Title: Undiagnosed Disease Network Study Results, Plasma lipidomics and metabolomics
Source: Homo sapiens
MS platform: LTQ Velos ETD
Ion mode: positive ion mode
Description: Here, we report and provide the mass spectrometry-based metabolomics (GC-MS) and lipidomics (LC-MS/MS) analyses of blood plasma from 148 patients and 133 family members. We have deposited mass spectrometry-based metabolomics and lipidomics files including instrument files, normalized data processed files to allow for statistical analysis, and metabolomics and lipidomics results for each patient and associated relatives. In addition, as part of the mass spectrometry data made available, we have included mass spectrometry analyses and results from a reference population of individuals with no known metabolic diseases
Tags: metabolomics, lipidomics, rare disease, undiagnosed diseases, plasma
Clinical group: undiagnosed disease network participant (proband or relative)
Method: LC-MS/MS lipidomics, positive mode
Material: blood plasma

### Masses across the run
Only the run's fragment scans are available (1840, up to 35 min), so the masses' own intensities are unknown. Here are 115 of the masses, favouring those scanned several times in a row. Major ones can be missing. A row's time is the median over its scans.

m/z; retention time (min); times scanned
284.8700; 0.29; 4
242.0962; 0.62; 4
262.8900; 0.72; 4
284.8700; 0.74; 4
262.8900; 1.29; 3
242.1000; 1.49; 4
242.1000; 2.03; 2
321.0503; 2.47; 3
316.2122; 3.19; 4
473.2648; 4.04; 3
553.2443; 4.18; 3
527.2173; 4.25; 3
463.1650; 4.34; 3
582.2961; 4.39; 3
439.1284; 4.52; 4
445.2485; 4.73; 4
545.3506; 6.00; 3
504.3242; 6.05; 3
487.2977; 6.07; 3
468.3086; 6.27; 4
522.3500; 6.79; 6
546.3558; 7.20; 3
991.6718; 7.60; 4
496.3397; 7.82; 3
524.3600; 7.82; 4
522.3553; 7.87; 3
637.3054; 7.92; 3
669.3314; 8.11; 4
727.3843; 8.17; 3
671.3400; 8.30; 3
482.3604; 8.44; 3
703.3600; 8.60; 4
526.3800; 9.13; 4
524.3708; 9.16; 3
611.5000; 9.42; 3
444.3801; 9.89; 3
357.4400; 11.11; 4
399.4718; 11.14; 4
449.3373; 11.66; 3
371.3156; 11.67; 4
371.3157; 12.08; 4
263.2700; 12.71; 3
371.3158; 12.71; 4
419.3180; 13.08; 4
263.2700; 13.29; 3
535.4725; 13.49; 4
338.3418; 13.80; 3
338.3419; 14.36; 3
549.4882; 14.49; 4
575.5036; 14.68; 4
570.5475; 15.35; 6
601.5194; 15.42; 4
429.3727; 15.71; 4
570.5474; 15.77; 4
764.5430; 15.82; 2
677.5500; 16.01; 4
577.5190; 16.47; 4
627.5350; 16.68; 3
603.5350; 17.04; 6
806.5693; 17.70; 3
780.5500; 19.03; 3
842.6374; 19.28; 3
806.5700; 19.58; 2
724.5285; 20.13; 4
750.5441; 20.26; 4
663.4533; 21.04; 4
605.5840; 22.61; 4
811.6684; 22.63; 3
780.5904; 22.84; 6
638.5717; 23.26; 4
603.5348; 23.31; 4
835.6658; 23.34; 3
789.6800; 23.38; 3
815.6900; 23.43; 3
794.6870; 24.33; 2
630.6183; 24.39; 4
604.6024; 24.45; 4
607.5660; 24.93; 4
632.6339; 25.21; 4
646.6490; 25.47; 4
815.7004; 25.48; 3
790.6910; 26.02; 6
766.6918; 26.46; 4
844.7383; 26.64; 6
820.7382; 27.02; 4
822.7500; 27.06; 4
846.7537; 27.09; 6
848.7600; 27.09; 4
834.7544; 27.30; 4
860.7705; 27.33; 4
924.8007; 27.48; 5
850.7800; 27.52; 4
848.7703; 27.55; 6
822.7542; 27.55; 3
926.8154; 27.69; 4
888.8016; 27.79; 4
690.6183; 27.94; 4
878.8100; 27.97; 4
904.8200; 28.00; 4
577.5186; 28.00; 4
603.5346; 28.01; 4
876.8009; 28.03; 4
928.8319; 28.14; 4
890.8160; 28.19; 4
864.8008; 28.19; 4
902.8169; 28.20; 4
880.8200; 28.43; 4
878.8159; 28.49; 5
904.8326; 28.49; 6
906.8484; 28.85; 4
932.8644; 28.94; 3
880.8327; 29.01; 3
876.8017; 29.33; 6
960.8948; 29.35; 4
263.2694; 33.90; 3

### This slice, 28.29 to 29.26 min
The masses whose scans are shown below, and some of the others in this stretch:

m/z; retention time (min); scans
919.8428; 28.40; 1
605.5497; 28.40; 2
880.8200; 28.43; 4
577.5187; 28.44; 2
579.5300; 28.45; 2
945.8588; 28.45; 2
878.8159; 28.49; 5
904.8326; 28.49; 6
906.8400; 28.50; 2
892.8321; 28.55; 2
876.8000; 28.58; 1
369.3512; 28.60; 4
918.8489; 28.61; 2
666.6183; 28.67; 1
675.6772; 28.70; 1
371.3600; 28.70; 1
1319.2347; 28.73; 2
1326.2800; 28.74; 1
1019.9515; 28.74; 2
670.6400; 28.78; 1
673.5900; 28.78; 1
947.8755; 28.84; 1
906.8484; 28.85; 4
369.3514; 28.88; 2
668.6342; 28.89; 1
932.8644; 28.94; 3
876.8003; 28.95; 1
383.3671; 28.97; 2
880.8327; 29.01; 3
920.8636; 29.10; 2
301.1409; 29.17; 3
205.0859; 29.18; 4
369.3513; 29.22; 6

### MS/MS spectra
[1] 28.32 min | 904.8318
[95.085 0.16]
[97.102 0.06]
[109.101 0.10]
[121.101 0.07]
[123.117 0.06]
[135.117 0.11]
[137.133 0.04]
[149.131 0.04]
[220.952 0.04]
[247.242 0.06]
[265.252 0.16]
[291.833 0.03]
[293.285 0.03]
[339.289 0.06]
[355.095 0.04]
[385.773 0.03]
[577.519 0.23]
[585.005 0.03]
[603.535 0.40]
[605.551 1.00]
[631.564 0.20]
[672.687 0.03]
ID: Level 3: TG 54:2 | C57H106O6 | [M+NH4]+. Only the total of carbons and double bonds is known.
Peaks: 95.085 C7H11+; 97.102 C7H13+; 109.101 C8H13+; 121.101 C9H13+; 123.117 C9H15+; 135.117 C10H15+; 137.133 C10H17+; 247.242 C18H31+; 265.252 C18H33O+; 339.289 C21H39O3+; 577.519 C37H69O4+; 603.535 C39H71O4+; 605.551 C39H73O4+; 631.564 C41H75O4+

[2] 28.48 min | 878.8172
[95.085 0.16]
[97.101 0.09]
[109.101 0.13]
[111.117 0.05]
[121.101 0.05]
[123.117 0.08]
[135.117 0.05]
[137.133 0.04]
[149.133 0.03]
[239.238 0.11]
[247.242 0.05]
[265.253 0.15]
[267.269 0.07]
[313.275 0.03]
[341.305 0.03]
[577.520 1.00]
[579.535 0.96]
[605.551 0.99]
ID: Lipid: TG 52:1 (C55H104O6, [M+NH4]+). Only the total of carbons and double bonds is known.
Peaks: 95.085 C7H11+; 97.101 C7H13+; 109.101 C8H13+; 111.117 C8H15+; 121.101 C9H13+; 123.117 C9H15+; 135.117 C10H15+; 137.133 C10H17+; 239.238 C16H31O+; 247.242 C18H31+; 265.253 C18H33O+; 267.269 C18H35O+; 577.520 C37H69O4+; 579.535 C37H71O4+; 605.551 C39H73O4+

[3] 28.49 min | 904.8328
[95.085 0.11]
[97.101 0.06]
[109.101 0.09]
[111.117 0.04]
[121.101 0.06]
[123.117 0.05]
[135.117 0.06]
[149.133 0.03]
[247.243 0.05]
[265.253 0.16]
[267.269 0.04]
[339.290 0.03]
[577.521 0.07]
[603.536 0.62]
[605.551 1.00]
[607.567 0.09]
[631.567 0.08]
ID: Lipid: TG 54:2 (C57H106O6, [M+NH4]+).
Peaks: 95.085 C7H11+; 97.101 C7H13+; 109.101 C8H13+; 111.117 C8H15+; 121.101 C9H13+; 123.117 C9H15+; 135.117 C10H15+; 247.243 C18H31+; 265.253 C18H33O+; 267.269 C18H35O+; 577.521 C37H69O4+; 603.536 C39H71O4+; 605.551 C39H73O4+; 607.567 C39H75O4+; 631.567 C41H75O4+

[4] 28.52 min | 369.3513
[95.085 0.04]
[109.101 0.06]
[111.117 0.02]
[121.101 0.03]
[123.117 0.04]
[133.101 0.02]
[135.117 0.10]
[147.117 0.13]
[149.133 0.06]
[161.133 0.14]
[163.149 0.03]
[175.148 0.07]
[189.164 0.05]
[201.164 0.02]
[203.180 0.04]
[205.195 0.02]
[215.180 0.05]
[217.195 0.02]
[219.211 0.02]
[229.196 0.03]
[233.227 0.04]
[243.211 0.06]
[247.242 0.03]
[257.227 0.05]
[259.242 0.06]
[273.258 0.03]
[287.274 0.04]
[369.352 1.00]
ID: Composition C27H45+; not identified further. Likely class: Steroids and steroid derivatives.
Peaks: 95.085 C7H11+; 109.101 C8H13+; 111.117 C8H15+; 121.101 C9H13+; 123.117 C9H15+; 133.101 C10H13+; 135.117 C10H15+; 147.117 C11H15+; 149.133 C11H17+; 161.133 C12H17+; 163.149 C12H19+; 175.148 C13H19+ (C14H26 lost); 189.164 C14H21+ (C13H24 lost); 201.164 C15H21+ (C12H24 lost); 203.180 C15H23+ (C12H22 lost); 205.195 C15H25+ (C12H20 lost); 215.180 C16H23+ (C11H22 lost); 217.195 C16H25+ (C11H20 lost); 219.211 C16H27+ (C11H18 lost); 229.196 C17H25+ (C10H20 lost); 233.227 C17H29+ (C10H16 lost); 243.211 C18H27+ (C9H18 lost); 247.242 C18H31+ (C9H14 lost); 257.227 C19H29+ (C8H16 lost); 259.242 C19H31+ (C8H14 lost); 273.258 C20H33+ (C7H12 lost); 287.274 C21H35+ (C6H10 lost); 369.352 C27H45+ precursor

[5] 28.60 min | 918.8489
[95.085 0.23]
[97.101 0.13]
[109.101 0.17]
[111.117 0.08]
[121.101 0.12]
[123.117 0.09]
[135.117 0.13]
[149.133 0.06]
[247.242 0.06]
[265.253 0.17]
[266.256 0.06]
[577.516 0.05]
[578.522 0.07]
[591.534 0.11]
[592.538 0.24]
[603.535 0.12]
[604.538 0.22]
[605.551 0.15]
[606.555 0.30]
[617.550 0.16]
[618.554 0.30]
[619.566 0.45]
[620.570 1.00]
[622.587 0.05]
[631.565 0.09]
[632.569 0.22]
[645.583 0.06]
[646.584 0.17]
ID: Lipid: TG 55:2 (C58H108O6, [M+NH4]+).
Peaks: 95.085 C7H11+; 97.101 C7H13+; 109.101 C8H13+; 111.117 C8H15+; 121.101 C9H13+; 123.117 C9H15+; 135.117 C10H15+; 149.133 C11H17+; 247.242 C18H31+; 265.253 C18H33O+; 591.534 C38H71O4+; 603.535 C39H71O4+; 605.551 C39H73O4+; 617.550 C40H73O4+; 619.566 C40H75O4+; 631.565 C41H75O4+; 645.583 C42H77O4+

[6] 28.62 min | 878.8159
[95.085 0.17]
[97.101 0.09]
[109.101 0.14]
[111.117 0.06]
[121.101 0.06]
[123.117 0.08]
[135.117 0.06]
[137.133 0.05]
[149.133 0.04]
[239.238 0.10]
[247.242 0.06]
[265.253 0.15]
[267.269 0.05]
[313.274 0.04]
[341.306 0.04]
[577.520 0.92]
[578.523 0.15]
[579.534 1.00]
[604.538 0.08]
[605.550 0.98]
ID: Lipid: TG 52:1 (C55H104O6, [M+NH4]+). Only the total of carbons and double bonds is known.
Peaks: 95.085 C7H11+; 97.101 C7H13+; 109.101 C8H13+; 111.117 C8H15+; 121.101 C9H13+; 123.117 C9H15+; 135.117 C10H15+; 137.133 C10H17+; 149.133 C11H17+; 239.238 C16H31O+; 247.242 C18H31+; 265.253 C18H33O+; 267.269 C18H35O+; 313.274 C19H37O3+; 341.306 C21H41O3+; 577.520 C37H69O4+; 579.534 C37H71O4+; 605.550 C39H73O4+

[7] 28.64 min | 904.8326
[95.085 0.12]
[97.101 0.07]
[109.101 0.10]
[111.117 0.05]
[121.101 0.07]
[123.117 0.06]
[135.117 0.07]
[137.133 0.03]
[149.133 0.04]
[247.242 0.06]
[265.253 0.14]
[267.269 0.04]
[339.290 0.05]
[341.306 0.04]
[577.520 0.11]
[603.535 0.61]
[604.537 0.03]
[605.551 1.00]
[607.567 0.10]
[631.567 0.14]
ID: Lipid: TG 54:2 (C57H106O6, [M+NH4]+). Sum composition; the individual chains are not resolved.
Peaks: 95.085 C7H11+; 97.101 C7H13+; 109.101 C8H13+; 111.117 C8H15+; 121.101 C9H13+; 123.117 C9H15+; 135.117 C10H15+; 149.133 C11H17+; 247.242 C18H31+; 265.253 C18H33O+; 267.269 C18H35O+; 339.290 C21H39O3+; 341.306 C21H41O3+; 577.520 C37H69O4+; 603.535 C39H71O4+; 605.551 C39H73O4+; 607.567 C39H75O4+; 631.567 C41H75O4+

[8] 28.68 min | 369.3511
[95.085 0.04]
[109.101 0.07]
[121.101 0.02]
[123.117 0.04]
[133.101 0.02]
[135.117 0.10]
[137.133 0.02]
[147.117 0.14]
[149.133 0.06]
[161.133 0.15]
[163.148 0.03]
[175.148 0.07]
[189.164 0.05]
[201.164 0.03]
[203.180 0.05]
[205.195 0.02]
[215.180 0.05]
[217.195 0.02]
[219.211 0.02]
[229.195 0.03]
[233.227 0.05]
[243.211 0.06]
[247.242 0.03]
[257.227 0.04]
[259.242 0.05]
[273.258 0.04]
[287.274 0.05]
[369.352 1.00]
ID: Composition C27H45+; not identified further. Likely class: Steroids and steroid derivatives.
Peaks: 95.085 C7H11+; 109.101 C8H13+; 121.101 C9H13+; 123.117 C9H15+; 133.101 C10H13+; 135.117 C10H15+; 137.133 C10H17+; 147.117 C11H15+; 149.133 C11H17+; 161.133 C12H17+; 163.148 C12H19+; 175.148 C13H19+ (C14H26 lost); 189.164 C14H21+ (C13H24 lost); 201.164 C15H21+ (C12H24 lost); 203.180 C15H23+ (C12H22 lost); 205.195 C15H25+ (C12H20 lost); 215.180 C16H23+ (C11H22 lost); 217.195 C16H25+ (C11H20 lost); 219.211 C16H27+ (C11H18 lost); 229.195 C17H25+ (C10H20 lost); 233.227 C17H29+ (C10H16 lost); 243.211 C18H27+ (C9H18 lost); 247.242 C18H31+ (C9H14 lost); 257.227 C19H29+ (C8H16 lost); 259.242 C19H31+ (C8H14 lost); 273.258 C20H33+ (C7H12 lost); 287.274 C21H35+ (C6H10 lost); 369.352 C27H45+ precursor

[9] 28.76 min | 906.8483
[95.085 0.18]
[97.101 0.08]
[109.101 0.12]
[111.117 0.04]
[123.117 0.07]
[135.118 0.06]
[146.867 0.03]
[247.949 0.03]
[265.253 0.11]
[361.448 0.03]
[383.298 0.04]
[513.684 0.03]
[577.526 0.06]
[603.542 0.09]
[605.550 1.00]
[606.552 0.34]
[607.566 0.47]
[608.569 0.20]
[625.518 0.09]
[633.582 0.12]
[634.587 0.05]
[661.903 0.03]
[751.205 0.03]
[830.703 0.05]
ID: Lipid: TG 54:1 (C57H108O6, [M+NH4]+). Sum composition; the individual chains are not resolved.
Peaks: 95.085 C7H11+; 97.101 C7H13+; 109.101 C8H13+; 111.117 C8H15+; 123.117 C9H15+; 135.118 C10H15+; 265.253 C18H33O+; 605.550 C39H73O4+; 607.566 C39H75O4+; 633.582 C41H77O4+

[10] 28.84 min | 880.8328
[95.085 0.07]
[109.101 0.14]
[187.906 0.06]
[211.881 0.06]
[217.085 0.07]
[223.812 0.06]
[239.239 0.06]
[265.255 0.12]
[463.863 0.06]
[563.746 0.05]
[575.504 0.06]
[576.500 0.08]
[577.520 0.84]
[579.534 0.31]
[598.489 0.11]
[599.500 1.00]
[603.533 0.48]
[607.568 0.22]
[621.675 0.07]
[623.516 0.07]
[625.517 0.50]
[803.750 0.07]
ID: Level 3: TG 52:0 | C55H106O6 | [M+NH4]+. Only the total of carbons and double bonds is known.
Peaks: 95.085 C7H11+; 109.101 C8H13+; 579.534 C37H71O4+; 607.568 C39H75O4+; 803.750 C52H99O5+

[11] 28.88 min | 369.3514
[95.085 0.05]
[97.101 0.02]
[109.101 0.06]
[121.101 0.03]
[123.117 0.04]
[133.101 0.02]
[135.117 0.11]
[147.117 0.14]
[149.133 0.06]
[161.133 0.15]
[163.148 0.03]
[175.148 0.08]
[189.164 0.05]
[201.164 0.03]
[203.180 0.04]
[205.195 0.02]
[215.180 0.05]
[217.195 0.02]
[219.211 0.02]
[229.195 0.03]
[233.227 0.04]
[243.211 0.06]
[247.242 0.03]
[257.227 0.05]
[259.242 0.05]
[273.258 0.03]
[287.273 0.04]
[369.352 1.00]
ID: Composition C27H45+; not identified further. Likely class: Steroids and steroid derivatives.
Peaks: 95.085 C7H11+; 97.101 C7H13+; 109.101 C8H13+; 121.101 C9H13+; 123.117 C9H15+; 133.101 C10H13+; 135.117 C10H15+; 147.117 C11H15+; 149.133 C11H17+; 161.133 C12H17+; 163.148 C12H19+; 175.148 C13H19+ (C14H26 lost); 189.164 C14H21+ (C13H24 lost); 201.164 C15H21+ (C12H24 lost); 203.180 C15H23+ (C12H22 lost); 205.195 C15H25+ (C12H20 lost); 215.180 C16H23+ (C11H22 lost); 217.195 C16H25+ (C11H20 lost); 219.211 C16H27+ (C11H18 lost); 229.195 C17H25+ (C10H20 lost); 233.227 C17H29+ (C10H16 lost); 243.211 C18H27+ (C9H18 lost); 247.242 C18H31+ (C9H14 lost); 257.227 C19H29+ (C8H16 lost); 259.242 C19H31+ (C8H14 lost); 273.258 C20H33+ (C7H12 lost); 287.273 C21H35+ (C6H10 lost); 369.352 C27H45+ precursor

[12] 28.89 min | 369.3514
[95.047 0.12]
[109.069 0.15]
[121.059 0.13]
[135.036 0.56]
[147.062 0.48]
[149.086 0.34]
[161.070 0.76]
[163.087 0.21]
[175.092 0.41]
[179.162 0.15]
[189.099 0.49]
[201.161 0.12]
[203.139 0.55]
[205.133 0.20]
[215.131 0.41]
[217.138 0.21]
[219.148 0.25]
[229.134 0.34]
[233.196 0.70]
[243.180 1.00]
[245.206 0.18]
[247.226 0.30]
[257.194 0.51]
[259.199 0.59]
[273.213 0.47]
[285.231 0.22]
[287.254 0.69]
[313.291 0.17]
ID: Composition C27H45+; not identified further. This scan alone may not settle the call. Much of the strong signal is not assigned to this ion.

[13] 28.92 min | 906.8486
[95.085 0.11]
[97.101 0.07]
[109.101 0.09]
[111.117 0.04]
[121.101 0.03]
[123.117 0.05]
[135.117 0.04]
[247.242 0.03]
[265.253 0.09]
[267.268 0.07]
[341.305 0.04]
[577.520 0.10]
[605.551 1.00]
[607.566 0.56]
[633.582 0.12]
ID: triacylglycerol; TG 54:1; C57H108O6; [M+NH4]+. Sum composition; the individual chains are not resolved.
Peaks: 95.085 C7H11+; 97.101 C7H13+; 109.101 C8H13+; 123.117 C9H15+; 265.253 C18H33O+; 267.268 C18H35O+; 577.520 C37H69O4+; 605.551 C39H73O4+; 607.566 C39H75O4+; 633.582 C41H77O4+

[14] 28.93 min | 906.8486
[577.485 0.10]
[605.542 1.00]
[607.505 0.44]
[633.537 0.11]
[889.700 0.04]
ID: Composition C57H112NO6+; not identified further. This scan alone may not settle the call.

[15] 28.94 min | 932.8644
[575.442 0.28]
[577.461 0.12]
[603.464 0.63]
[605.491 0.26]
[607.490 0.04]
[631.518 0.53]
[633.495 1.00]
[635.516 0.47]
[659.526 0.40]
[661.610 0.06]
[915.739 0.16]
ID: Best ion formula, uncertain: C59H114NO6+. Much of the strong signal is not assigned to this ion.

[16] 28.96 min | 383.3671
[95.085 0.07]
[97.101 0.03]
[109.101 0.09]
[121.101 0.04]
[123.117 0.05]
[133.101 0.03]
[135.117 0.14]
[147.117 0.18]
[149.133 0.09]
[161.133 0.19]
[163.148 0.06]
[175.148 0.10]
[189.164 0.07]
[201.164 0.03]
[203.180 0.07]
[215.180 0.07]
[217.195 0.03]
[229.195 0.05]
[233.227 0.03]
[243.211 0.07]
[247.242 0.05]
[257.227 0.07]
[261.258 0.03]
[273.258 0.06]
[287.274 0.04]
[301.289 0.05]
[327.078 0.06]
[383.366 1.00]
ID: Composition C28H47+; not identified further. Likely class: Steroids and steroid derivatives.
Peaks: 95.085 C7H11+; 97.101 C7H13+; 109.101 C8H13+; 121.101 C9H13+; 123.117 C9H15+; 133.101 C10H13+; 135.117 C10H15+; 147.117 C11H15+; 149.133 C11H17+; 161.133 C12H17+; 163.148 C12H19+; 175.148 C13H19+; 189.164 C14H21+ (C14H26 lost); 201.164 C15H21+ (C13H26 lost); 203.180 C15H23+ (C13H24 lost); 215.180 C16H23+ (C12H24 lost); 217.195 C16H25+ (C12H22 lost); 229.195 C17H25+ (C11H22 lost); 233.227 C17H29+ (C11H18 lost); 243.211 C18H27+ (C10H20 lost); 247.242 C18H31+ (C10H16 lost); 257.227 C19H29+ (C9H18 lost); 261.258 C19H33+ (C9H14 lost); 273.258 C20H33+ (C8H14 lost); 287.274 C21H35+ (C7H12 lost); 301.289 C22H37+ (C6H10 lost); 383.366 C28H47+ precursor

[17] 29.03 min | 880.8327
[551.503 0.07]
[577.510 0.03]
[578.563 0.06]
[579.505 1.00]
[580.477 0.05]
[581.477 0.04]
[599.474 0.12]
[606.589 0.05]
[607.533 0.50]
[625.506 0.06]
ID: Composition C55H110NO6+; not identified further. Much of the strong signal is not assigned to this ion.

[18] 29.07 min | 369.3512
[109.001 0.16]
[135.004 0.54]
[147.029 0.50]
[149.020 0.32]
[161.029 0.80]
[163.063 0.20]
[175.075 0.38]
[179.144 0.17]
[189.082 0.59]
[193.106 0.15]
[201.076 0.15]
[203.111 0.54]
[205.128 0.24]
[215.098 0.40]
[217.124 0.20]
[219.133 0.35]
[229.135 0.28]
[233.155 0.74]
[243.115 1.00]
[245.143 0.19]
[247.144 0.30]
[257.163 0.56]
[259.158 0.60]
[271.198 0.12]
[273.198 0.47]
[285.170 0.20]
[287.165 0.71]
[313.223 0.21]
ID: Composition C27H45+; not identified further. This scan alone may not settle the call. Much of the strong signal is not assigned to this ion.

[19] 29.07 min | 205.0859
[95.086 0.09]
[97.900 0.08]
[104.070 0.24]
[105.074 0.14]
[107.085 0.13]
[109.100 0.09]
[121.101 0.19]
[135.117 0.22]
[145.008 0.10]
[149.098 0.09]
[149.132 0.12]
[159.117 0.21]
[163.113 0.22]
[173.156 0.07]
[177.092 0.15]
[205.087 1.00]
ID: Composition C12H13O3+; not identified further. This scan alone may not settle the call.

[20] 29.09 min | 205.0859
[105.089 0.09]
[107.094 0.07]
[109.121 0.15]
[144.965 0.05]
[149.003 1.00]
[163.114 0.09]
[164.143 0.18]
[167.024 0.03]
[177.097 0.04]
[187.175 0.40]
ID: Best ion formula, uncertain: C12H13O3+. This scan alone may not settle the call. Much of the strong signal is not assigned to this ion.

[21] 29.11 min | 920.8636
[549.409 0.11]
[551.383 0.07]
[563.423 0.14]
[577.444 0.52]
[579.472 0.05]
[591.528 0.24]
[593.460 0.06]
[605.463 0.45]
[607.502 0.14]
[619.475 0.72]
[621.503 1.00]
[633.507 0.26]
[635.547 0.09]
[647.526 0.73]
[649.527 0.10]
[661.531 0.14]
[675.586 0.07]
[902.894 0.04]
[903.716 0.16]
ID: Best ion formula, uncertain: C58H114NO6+. Much of the strong signal is not assigned to this ion.

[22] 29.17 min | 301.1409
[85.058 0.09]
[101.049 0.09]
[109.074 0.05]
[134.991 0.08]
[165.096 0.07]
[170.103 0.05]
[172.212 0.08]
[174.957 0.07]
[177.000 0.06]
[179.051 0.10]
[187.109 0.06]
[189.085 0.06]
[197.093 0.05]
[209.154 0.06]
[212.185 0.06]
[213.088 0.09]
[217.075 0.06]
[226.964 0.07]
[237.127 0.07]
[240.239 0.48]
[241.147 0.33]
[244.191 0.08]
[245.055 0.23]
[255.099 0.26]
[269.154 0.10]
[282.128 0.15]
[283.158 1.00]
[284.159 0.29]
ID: Best ion formula, uncertain: C16H22NaO4+. This scan alone may not settle the call. Much of the strong signal is not assigned to this ion.

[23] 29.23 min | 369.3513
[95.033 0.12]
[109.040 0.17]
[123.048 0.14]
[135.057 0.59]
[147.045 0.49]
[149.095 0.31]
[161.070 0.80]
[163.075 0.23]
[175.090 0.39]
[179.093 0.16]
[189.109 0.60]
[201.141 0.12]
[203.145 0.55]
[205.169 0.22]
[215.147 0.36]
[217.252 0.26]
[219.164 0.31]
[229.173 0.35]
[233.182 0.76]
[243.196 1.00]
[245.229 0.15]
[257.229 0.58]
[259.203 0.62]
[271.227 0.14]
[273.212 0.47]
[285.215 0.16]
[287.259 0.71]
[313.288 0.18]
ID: Composition C27H45+; not identified further. This scan alone may not settle the call. Much of the strong signal is not assigned to this ion.

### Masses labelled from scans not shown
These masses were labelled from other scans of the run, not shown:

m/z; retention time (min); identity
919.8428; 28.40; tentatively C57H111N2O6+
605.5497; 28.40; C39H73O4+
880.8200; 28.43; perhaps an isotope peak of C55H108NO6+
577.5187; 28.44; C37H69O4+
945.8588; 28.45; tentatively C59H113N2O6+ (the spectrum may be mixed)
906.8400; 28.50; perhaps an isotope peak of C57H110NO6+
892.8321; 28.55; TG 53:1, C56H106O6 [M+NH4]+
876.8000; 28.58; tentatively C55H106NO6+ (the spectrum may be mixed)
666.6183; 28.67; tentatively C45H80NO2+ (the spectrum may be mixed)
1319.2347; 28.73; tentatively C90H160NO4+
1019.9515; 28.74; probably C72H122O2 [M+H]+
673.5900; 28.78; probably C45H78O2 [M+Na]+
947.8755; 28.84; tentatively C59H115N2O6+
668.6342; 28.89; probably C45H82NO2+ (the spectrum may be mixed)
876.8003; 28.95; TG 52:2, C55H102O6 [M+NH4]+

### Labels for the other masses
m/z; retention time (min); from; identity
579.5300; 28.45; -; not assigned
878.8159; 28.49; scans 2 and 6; TG 52:1, C55H104O6 [M+NH4]+
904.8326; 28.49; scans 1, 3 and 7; TG 54:2, C57H106O6 [M+NH4]+
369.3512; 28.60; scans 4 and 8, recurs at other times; C27H45+ (perhaps background, or a peak's tail)
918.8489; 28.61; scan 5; TG 55:2, C58H108O6 [M+NH4]+
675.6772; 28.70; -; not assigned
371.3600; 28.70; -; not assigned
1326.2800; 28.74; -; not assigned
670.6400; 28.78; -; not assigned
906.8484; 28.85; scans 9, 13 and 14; TG 54:1, C57H108O6 [M+NH4]+
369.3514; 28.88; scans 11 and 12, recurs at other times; C27H45+ (perhaps background, or a peak's tail)
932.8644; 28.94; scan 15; tentatively C59H114NO6+ (the spectrum may be mixed)
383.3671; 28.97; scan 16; C28H47+
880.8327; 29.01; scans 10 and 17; TG 52:0, C55H106O6 [M+NH4]+
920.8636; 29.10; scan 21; tentatively C58H114NO6+ (the spectrum may be mixed)
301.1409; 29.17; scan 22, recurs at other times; tentatively C16H22NaO4+ (the spectrum may be mixed) (perhaps background, or a peak's tail)
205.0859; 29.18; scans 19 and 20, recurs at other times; probably C12H13O3+ (perhaps background, or a peak's tail)
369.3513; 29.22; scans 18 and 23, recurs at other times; probably C27H45+ (the spectrum may be mixed) (perhaps background, or a peak's tail)